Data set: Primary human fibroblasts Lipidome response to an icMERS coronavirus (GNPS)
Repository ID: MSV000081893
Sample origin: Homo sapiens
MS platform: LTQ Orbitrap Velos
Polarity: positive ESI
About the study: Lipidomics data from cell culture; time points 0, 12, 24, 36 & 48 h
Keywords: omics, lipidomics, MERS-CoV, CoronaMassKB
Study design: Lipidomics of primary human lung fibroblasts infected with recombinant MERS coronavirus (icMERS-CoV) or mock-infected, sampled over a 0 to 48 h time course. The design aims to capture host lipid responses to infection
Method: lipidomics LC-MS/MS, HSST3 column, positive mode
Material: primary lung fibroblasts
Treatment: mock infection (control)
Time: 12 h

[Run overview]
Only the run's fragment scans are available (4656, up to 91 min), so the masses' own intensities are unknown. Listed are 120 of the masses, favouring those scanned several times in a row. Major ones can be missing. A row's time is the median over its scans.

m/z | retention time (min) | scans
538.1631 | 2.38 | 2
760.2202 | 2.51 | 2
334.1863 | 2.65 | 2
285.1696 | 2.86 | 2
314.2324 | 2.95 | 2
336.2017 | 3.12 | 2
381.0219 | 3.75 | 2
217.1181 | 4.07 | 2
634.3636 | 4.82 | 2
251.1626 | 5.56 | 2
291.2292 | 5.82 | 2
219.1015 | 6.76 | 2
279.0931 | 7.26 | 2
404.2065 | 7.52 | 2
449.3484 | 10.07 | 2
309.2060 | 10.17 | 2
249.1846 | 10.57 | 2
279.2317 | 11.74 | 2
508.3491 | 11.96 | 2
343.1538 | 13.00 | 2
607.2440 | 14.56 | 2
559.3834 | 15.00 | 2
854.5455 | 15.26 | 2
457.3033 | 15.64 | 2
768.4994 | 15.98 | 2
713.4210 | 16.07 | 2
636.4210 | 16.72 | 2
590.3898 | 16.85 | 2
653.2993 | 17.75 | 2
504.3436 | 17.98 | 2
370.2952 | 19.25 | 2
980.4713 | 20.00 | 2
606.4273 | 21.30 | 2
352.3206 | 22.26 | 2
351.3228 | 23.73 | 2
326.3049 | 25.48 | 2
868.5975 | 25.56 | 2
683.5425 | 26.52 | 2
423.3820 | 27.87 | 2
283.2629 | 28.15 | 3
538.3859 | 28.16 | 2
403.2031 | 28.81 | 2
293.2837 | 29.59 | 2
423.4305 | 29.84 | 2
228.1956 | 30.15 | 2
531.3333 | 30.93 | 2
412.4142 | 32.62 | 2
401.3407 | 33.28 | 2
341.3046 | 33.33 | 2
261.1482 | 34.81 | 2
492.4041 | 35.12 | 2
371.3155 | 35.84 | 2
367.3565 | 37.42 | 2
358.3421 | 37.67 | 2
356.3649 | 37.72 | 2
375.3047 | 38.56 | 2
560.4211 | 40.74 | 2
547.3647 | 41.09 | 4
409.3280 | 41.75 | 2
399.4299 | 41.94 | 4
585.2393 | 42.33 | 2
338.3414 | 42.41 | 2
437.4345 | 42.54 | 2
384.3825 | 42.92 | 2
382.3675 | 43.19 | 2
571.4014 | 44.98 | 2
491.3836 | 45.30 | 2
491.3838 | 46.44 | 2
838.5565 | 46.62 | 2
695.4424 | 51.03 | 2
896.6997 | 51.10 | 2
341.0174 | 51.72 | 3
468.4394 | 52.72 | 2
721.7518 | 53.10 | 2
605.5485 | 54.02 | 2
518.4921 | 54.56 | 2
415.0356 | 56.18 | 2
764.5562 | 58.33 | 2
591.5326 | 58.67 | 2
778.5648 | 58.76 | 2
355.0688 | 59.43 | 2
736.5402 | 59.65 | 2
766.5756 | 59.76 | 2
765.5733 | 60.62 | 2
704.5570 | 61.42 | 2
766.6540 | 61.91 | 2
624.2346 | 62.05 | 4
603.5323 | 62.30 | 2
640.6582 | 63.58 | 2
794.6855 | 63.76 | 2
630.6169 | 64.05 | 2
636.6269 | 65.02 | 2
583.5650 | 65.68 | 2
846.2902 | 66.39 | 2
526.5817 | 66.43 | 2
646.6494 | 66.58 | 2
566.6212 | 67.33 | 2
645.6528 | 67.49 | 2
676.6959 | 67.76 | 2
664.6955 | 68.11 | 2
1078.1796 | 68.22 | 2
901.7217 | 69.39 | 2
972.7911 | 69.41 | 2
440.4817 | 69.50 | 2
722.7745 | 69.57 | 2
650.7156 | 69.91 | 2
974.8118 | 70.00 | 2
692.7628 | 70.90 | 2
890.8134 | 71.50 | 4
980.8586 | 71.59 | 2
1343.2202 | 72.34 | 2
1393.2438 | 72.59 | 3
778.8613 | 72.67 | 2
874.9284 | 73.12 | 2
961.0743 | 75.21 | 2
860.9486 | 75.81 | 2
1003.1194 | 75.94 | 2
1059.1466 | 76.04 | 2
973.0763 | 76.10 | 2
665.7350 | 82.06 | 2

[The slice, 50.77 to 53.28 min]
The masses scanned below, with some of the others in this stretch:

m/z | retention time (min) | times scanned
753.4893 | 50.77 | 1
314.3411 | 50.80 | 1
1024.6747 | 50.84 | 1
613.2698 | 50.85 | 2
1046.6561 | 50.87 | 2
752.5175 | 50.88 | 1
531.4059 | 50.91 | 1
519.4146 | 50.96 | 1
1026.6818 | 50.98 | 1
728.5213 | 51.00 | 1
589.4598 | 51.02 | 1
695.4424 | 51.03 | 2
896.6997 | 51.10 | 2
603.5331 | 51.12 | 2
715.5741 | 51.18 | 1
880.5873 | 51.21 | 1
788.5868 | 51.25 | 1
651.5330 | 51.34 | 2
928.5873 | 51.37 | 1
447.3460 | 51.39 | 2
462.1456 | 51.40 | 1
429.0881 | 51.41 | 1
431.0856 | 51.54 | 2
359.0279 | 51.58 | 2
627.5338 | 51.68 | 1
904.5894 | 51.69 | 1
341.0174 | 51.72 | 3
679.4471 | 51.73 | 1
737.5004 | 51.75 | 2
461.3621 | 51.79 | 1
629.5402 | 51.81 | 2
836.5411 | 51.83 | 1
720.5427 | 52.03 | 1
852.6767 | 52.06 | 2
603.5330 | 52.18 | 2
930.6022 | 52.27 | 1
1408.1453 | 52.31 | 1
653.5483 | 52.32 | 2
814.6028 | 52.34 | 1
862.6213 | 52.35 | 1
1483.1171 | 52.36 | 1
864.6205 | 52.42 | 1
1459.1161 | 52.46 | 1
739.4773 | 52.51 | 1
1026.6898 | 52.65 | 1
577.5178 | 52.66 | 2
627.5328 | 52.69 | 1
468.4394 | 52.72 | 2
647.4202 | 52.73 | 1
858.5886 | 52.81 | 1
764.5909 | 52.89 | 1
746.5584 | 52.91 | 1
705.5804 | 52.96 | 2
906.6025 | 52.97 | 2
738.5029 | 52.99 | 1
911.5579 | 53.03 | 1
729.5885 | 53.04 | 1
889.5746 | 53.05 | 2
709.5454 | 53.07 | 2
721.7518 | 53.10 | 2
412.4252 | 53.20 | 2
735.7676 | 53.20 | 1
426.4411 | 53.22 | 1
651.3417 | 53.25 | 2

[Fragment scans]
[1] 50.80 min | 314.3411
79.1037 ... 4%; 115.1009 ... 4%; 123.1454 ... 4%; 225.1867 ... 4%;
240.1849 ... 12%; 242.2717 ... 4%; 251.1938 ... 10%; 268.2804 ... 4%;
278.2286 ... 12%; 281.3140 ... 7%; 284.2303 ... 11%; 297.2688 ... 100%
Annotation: Tentative composition C20H44NO+. A better scan would help confirm this. Much of the strong signal is not assigned to this ion.

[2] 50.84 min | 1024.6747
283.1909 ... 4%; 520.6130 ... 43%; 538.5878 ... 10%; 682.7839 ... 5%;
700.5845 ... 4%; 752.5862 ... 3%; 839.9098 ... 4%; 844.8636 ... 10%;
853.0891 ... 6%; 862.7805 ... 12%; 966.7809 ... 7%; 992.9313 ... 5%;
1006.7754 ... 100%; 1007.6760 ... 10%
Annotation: Tentative composition C52H98NO18+. This ion alone may not settle the call. Much of the strong signal is not assigned to this ion.

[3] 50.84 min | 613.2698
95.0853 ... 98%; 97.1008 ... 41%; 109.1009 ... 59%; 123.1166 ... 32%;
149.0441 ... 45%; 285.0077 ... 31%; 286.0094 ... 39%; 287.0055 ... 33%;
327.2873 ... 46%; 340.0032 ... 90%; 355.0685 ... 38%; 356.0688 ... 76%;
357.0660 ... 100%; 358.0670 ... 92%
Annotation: By mass alone: 123.1166 C9H15+, 109.1009 C8H13+, 97.1008 C7H13+, 95.0853 C7H11+. No formula scored well. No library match.

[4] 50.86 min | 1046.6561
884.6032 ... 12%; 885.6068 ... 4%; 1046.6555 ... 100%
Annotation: Ion C52H97NNaO18+, likely [M+Na]+ of C52H97NO18; structure open. Confidence 0.83.
Assigned peaks:
  1046.6555: C52H97NNaO18+ (precursor)
  884.6032: C46H87NNaO13+
Structure candidates for C52H97NO18 [M+Na]+, most likely first:
  CCCCCCCCCCCCCC=CC(O)C(COC1OC(CO)C(OC2OC(CO)C(OC3OC(CO)C(O)C(O)C3O)C(O)C2O)C(O)C1O)NC(=O)CCCCCCCCCCCCCCC, p=11%
  iGb3Cer d18:1/16:0, CCCCCCCCCCCCCC=CC(O)C(COC1OC(CO)C(OC2OC(CO)C(O)C(OC3OC(CO)C(O)C(O)C3O)C2O)C(O)C1O)NC(=O)CCCCCCCCCCCCCCC, p=7%
  none of these, p=82%

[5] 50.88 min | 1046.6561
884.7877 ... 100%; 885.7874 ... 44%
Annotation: Tentative composition C52H97NNaO18+. A better scan would help confirm this.

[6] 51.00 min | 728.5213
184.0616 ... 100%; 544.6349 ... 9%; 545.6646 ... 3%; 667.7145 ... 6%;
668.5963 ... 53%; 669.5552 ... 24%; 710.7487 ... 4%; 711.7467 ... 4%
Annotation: Tentative composition C40H75NO8P+. A better scan would help confirm this.

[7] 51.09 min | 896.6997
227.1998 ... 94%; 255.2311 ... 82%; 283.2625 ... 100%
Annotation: [M+NH4]+ of C48H94O13; a weak lead is CCCCCCCCCCCCCCCC(=O)OCCOCCOCCOCCOCCOCCOCCOCCOCCOCCOC(=O)CCCCCCCCCCC or something close to it. Confidence 0.62.
Assigned peaks:
  283.2625: C18H35O2+
  255.2311: C16H31O2+
  227.1998: C14H27O2+

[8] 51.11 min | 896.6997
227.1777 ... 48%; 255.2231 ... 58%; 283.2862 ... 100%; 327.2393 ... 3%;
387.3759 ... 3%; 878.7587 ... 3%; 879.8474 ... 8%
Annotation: Tentative composition C48H98NO13+. A better scan would help confirm this. Confidence 0.78.
Assigned peaks:
  227.1777: C17H23+

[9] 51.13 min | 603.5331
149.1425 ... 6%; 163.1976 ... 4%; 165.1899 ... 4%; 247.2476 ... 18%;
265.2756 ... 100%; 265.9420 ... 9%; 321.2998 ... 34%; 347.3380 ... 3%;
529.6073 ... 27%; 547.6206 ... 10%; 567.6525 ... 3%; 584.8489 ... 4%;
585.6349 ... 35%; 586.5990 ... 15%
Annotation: Tentative composition C39H71O4+. A better scan would help confirm this.

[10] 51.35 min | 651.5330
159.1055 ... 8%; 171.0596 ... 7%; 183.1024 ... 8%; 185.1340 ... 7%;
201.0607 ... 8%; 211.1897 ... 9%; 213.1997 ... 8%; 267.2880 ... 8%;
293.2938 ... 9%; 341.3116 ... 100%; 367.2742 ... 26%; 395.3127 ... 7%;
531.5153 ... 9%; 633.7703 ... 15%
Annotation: Composition C43H71O4+; not identified further. A better scan would help confirm this. Much of the strong signal is not assigned to this ion.

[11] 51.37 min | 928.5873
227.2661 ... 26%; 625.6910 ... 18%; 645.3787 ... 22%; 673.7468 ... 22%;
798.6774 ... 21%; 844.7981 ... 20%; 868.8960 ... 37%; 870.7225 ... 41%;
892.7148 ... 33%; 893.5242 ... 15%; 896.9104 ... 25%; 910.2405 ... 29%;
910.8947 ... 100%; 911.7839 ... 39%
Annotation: Tentative composition C49H87NO13P+. Much of the strong signal is not assigned to this ion.

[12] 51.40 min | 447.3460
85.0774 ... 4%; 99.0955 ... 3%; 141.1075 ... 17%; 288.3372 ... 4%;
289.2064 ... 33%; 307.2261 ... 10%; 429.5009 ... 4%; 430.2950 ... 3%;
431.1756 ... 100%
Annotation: Tentative composition C28H47O4+. A better scan would help confirm this. Much of the strong signal is not assigned to this ion.

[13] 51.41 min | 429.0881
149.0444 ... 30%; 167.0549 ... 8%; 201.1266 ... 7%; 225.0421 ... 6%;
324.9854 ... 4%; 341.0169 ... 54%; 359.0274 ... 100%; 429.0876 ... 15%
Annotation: Reads as siloxane background ion. Confidence 0.95.

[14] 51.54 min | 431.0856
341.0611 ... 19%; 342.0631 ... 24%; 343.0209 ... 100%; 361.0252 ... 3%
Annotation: Formula candidates: C15H19N4O9S+ 0.17. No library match.

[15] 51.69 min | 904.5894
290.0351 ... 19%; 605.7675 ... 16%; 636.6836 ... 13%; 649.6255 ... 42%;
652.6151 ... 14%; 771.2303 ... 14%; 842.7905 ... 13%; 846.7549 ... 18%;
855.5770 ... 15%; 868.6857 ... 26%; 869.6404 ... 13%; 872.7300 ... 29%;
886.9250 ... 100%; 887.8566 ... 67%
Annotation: Tentative composition C47H87NO13P+. Much of the strong signal is not assigned to this ion.

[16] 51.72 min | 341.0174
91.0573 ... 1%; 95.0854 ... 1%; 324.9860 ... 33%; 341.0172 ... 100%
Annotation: Formula candidates: C14H14ClN2O2S2+ 0.35. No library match.

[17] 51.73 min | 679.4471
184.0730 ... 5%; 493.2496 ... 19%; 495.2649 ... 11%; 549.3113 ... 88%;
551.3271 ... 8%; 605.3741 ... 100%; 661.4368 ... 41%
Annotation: Precursor loses H2O to 661.4368. Formula candidates: C42H64O5P+ 0.25. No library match.

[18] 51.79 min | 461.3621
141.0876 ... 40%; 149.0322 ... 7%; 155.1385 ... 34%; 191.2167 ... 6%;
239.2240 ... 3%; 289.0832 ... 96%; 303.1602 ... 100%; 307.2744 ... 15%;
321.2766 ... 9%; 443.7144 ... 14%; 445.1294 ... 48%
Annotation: Tentative composition C29H49O4+. A better scan would help confirm this. Much of the strong signal is not assigned to this ion.

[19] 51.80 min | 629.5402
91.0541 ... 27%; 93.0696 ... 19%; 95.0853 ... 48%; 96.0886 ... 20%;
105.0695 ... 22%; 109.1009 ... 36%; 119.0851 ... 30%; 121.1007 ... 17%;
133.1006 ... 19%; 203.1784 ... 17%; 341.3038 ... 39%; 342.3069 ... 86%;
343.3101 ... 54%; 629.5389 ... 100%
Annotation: By mass alone: 133.1006 C10H13+, 121.1007 C9H13+, 119.0851 C9H11+, 109.1009 C8H13+, 105.0695 C8H9+, 95.0853 C7H11+, 93.0696 C7H9+, 91.0541 C7H7+. No formula scored well. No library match.

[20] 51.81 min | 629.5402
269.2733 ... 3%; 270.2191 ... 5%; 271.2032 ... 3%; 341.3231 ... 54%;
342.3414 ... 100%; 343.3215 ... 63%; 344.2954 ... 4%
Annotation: Tentative composition C41H71O4+. What was isolated is the M+2 isotope of that ion.

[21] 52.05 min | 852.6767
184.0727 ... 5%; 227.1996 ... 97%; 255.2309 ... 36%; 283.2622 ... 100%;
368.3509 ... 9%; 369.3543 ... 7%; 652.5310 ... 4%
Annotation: Tentative composition C46H94NO12+. Confidence 0.50.
Assigned peaks:
  368.3509: C23H46NO2+
  283.2622: C18H35O2+
  255.2309: C16H31O2+
  227.1996: C14H27O2+
Structure candidates for C46H90O12 [M+NH4]+, most likely first:
  CCCCCCCCCCCCCCCC(=O)OCCOCCOCCOCCOCCOCCOCCOCCOCCOC(=O)CCCCCCCCCCC, p=45%
  none of these, p=55%

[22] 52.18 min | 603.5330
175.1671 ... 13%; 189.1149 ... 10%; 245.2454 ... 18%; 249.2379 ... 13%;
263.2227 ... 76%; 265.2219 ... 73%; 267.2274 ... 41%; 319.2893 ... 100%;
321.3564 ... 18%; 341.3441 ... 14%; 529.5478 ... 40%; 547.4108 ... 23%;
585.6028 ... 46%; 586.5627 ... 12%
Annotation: Tentative composition C39H71O4+.

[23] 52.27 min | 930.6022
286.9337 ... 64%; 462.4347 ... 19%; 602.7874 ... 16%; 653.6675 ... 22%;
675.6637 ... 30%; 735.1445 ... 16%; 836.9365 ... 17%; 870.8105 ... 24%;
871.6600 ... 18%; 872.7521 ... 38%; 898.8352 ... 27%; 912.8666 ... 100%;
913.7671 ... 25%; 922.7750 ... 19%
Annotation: Tentative composition C49H89NO13P+. This ion alone may not settle the call. Much of the strong signal is not assigned to this ion.

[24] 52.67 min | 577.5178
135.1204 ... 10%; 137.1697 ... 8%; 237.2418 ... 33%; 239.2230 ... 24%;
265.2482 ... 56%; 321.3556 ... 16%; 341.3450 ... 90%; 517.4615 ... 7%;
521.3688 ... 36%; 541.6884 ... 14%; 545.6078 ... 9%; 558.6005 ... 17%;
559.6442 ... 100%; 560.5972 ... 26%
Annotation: Tentative composition C37H69O4+.

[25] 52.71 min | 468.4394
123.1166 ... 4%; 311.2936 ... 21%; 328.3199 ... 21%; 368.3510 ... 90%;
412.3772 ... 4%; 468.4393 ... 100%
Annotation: [M+H]+ of C29H57NO3; a weak lead is CCCCCCCCCCCCCCCCCC(=O)OCCN1C(C)(C)CC(O)CC1(C)C or something close to it. Confidence 0.52.
Assigned peaks:
  468.4393: C29H58NO3+ (precursor)
  412.3772: C25H50NO3+
  368.3510: C23H46NO2+
  328.3199: C20H42NO2+
  311.2936: C20H39O2+
Structure candidates for C29H57NO3 [M+H]+, most likely first:
  CCCCCCCCCCCCCCCCCC(=O)OCCN1C(C)(C)CC(O)CC1(C)C, p=40%
  none of these, p=60%

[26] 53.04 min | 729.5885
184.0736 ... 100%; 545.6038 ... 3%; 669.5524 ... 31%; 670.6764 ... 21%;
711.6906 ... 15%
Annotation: Fragments are those of a sphingomyelin. Mass fits SM 36:2;O2, C41H81N2O6P, as [M+H]+. Only the total of carbons and double bonds is known.
Assigned peaks:
  669.5524: C40H78O5P+
  184.0736: C5H15NO4P+

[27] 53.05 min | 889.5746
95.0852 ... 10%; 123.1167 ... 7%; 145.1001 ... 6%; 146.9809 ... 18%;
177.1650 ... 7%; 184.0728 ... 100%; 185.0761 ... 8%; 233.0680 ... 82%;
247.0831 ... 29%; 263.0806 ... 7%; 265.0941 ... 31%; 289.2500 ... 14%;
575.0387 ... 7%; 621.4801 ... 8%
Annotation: By mass alone: 123.1167 C9H15+, 95.0852 C7H11+. No formula scored well. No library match.

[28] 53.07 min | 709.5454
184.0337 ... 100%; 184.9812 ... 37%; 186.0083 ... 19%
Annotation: Tentative composition C37H78N2O8P+. A better scan would help confirm this.

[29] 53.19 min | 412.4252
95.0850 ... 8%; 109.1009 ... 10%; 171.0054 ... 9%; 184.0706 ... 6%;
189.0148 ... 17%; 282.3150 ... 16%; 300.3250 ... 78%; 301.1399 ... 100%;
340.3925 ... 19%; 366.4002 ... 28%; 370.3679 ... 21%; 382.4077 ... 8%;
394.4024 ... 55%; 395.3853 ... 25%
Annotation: By mass alone: 109.1009 C8H13+, 95.0850 C7H11+. No formula scored well. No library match.

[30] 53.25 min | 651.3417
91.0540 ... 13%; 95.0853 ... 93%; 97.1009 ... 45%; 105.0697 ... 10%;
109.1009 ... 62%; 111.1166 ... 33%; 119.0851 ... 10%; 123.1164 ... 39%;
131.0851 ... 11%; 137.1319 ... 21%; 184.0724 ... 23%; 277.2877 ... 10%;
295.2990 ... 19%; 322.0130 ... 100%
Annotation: By mass alone: 137.1319 C10H17+, 131.0851 C10H11+, 123.1164 C9H15+, 119.0851 C9H11+, 111.1166 C8H15+, 109.1009 C8H13+, 105.0697 C8H9+, 97.1009 C7H13+, 95.0853 C7H11+, 91.0540 C7H7+. No formula scored well. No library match.

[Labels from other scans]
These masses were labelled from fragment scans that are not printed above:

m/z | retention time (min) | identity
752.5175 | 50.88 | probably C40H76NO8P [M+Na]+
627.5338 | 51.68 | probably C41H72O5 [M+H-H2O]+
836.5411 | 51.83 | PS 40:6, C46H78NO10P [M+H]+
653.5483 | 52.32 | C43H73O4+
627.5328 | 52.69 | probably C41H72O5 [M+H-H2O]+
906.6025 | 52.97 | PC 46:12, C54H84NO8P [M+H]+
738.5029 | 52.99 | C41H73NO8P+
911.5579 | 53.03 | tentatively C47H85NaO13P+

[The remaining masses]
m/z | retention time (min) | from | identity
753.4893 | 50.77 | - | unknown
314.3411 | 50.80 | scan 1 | tentatively C20H44NO+ (the spectrum may be mixed)
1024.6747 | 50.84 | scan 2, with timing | probably [M+H]+ of the molecule that gives 1046.6561 (C52H97NO18)
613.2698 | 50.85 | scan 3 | unknown
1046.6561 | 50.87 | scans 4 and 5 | probably C52H97NO18 [M+Na]+
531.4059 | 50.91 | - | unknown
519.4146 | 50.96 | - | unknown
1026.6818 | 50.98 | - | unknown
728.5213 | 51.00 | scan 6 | tentatively C40H75NO8P+
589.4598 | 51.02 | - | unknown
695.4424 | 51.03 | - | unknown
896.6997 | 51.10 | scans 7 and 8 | tentatively CCCCCCCCCCCCCCCC(=O)OCCOCCOCCOCCOCCOCCOCCOCCOCCOCCOC(=O)CCCCCCCCCCC or an isomer, C48H94O13 [M+NH4]+, usually a lab contaminant
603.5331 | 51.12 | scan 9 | tentatively C39H71O4+
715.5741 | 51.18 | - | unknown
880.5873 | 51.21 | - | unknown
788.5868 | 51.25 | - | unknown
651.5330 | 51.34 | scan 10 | probably C43H71O4+ (the spectrum may be mixed)
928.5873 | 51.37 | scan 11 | tentatively C49H87NO13P+ (the spectrum may be mixed)
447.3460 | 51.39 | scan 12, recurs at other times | tentatively C28H47O4+ (the spectrum may be mixed) (perhaps background, or a peak's tail)
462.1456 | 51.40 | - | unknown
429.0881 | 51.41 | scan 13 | probably a siloxane background ion
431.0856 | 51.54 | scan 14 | unknown
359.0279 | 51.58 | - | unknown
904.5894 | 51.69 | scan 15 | tentatively C47H87NO13P+ (the spectrum may be mixed)
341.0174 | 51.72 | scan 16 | unknown
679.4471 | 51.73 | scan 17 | unknown
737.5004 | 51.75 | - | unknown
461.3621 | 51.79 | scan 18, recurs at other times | tentatively C29H49O4+ (the spectrum may be mixed) (perhaps background, or a peak's tail)
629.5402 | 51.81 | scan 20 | perhaps an isotope peak of C41H71O4+
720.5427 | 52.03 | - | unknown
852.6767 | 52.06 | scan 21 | tentatively C46H94NO12+
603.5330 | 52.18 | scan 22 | tentatively C39H71O4+
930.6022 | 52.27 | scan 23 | tentatively C49H89NO13P+ (the spectrum may be mixed)
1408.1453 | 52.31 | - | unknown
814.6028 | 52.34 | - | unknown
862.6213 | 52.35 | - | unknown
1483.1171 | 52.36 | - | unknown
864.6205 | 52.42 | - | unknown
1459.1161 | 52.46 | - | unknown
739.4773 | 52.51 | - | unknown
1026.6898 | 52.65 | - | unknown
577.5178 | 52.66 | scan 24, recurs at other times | tentatively C37H69O4+ (perhaps background, or a peak's tail)
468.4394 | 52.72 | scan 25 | tentatively CCCCCCCCCCCCCCCCCC(=O)OCCN1C(C)(C)CC(O)CC1(C)C or an isomer, C29H57NO3 [M+H]+, usually a lab contaminant
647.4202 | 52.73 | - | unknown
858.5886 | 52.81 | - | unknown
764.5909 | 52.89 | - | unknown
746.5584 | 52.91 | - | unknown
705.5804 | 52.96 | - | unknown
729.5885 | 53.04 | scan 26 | SM 36:2;O2, C41H81N2O6P [M+H]+
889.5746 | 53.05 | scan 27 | unknown
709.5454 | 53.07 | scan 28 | tentatively C37H78N2O8P+
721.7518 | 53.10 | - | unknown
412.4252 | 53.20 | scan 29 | unknown
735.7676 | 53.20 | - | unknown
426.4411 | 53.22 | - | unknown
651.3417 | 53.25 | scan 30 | unknown

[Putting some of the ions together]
- At 50.87 min, 2 masses probably come from one molecule, C52H97NO18: 1046.6561 [M+Na]+ and 1024.6747 [M+H]+.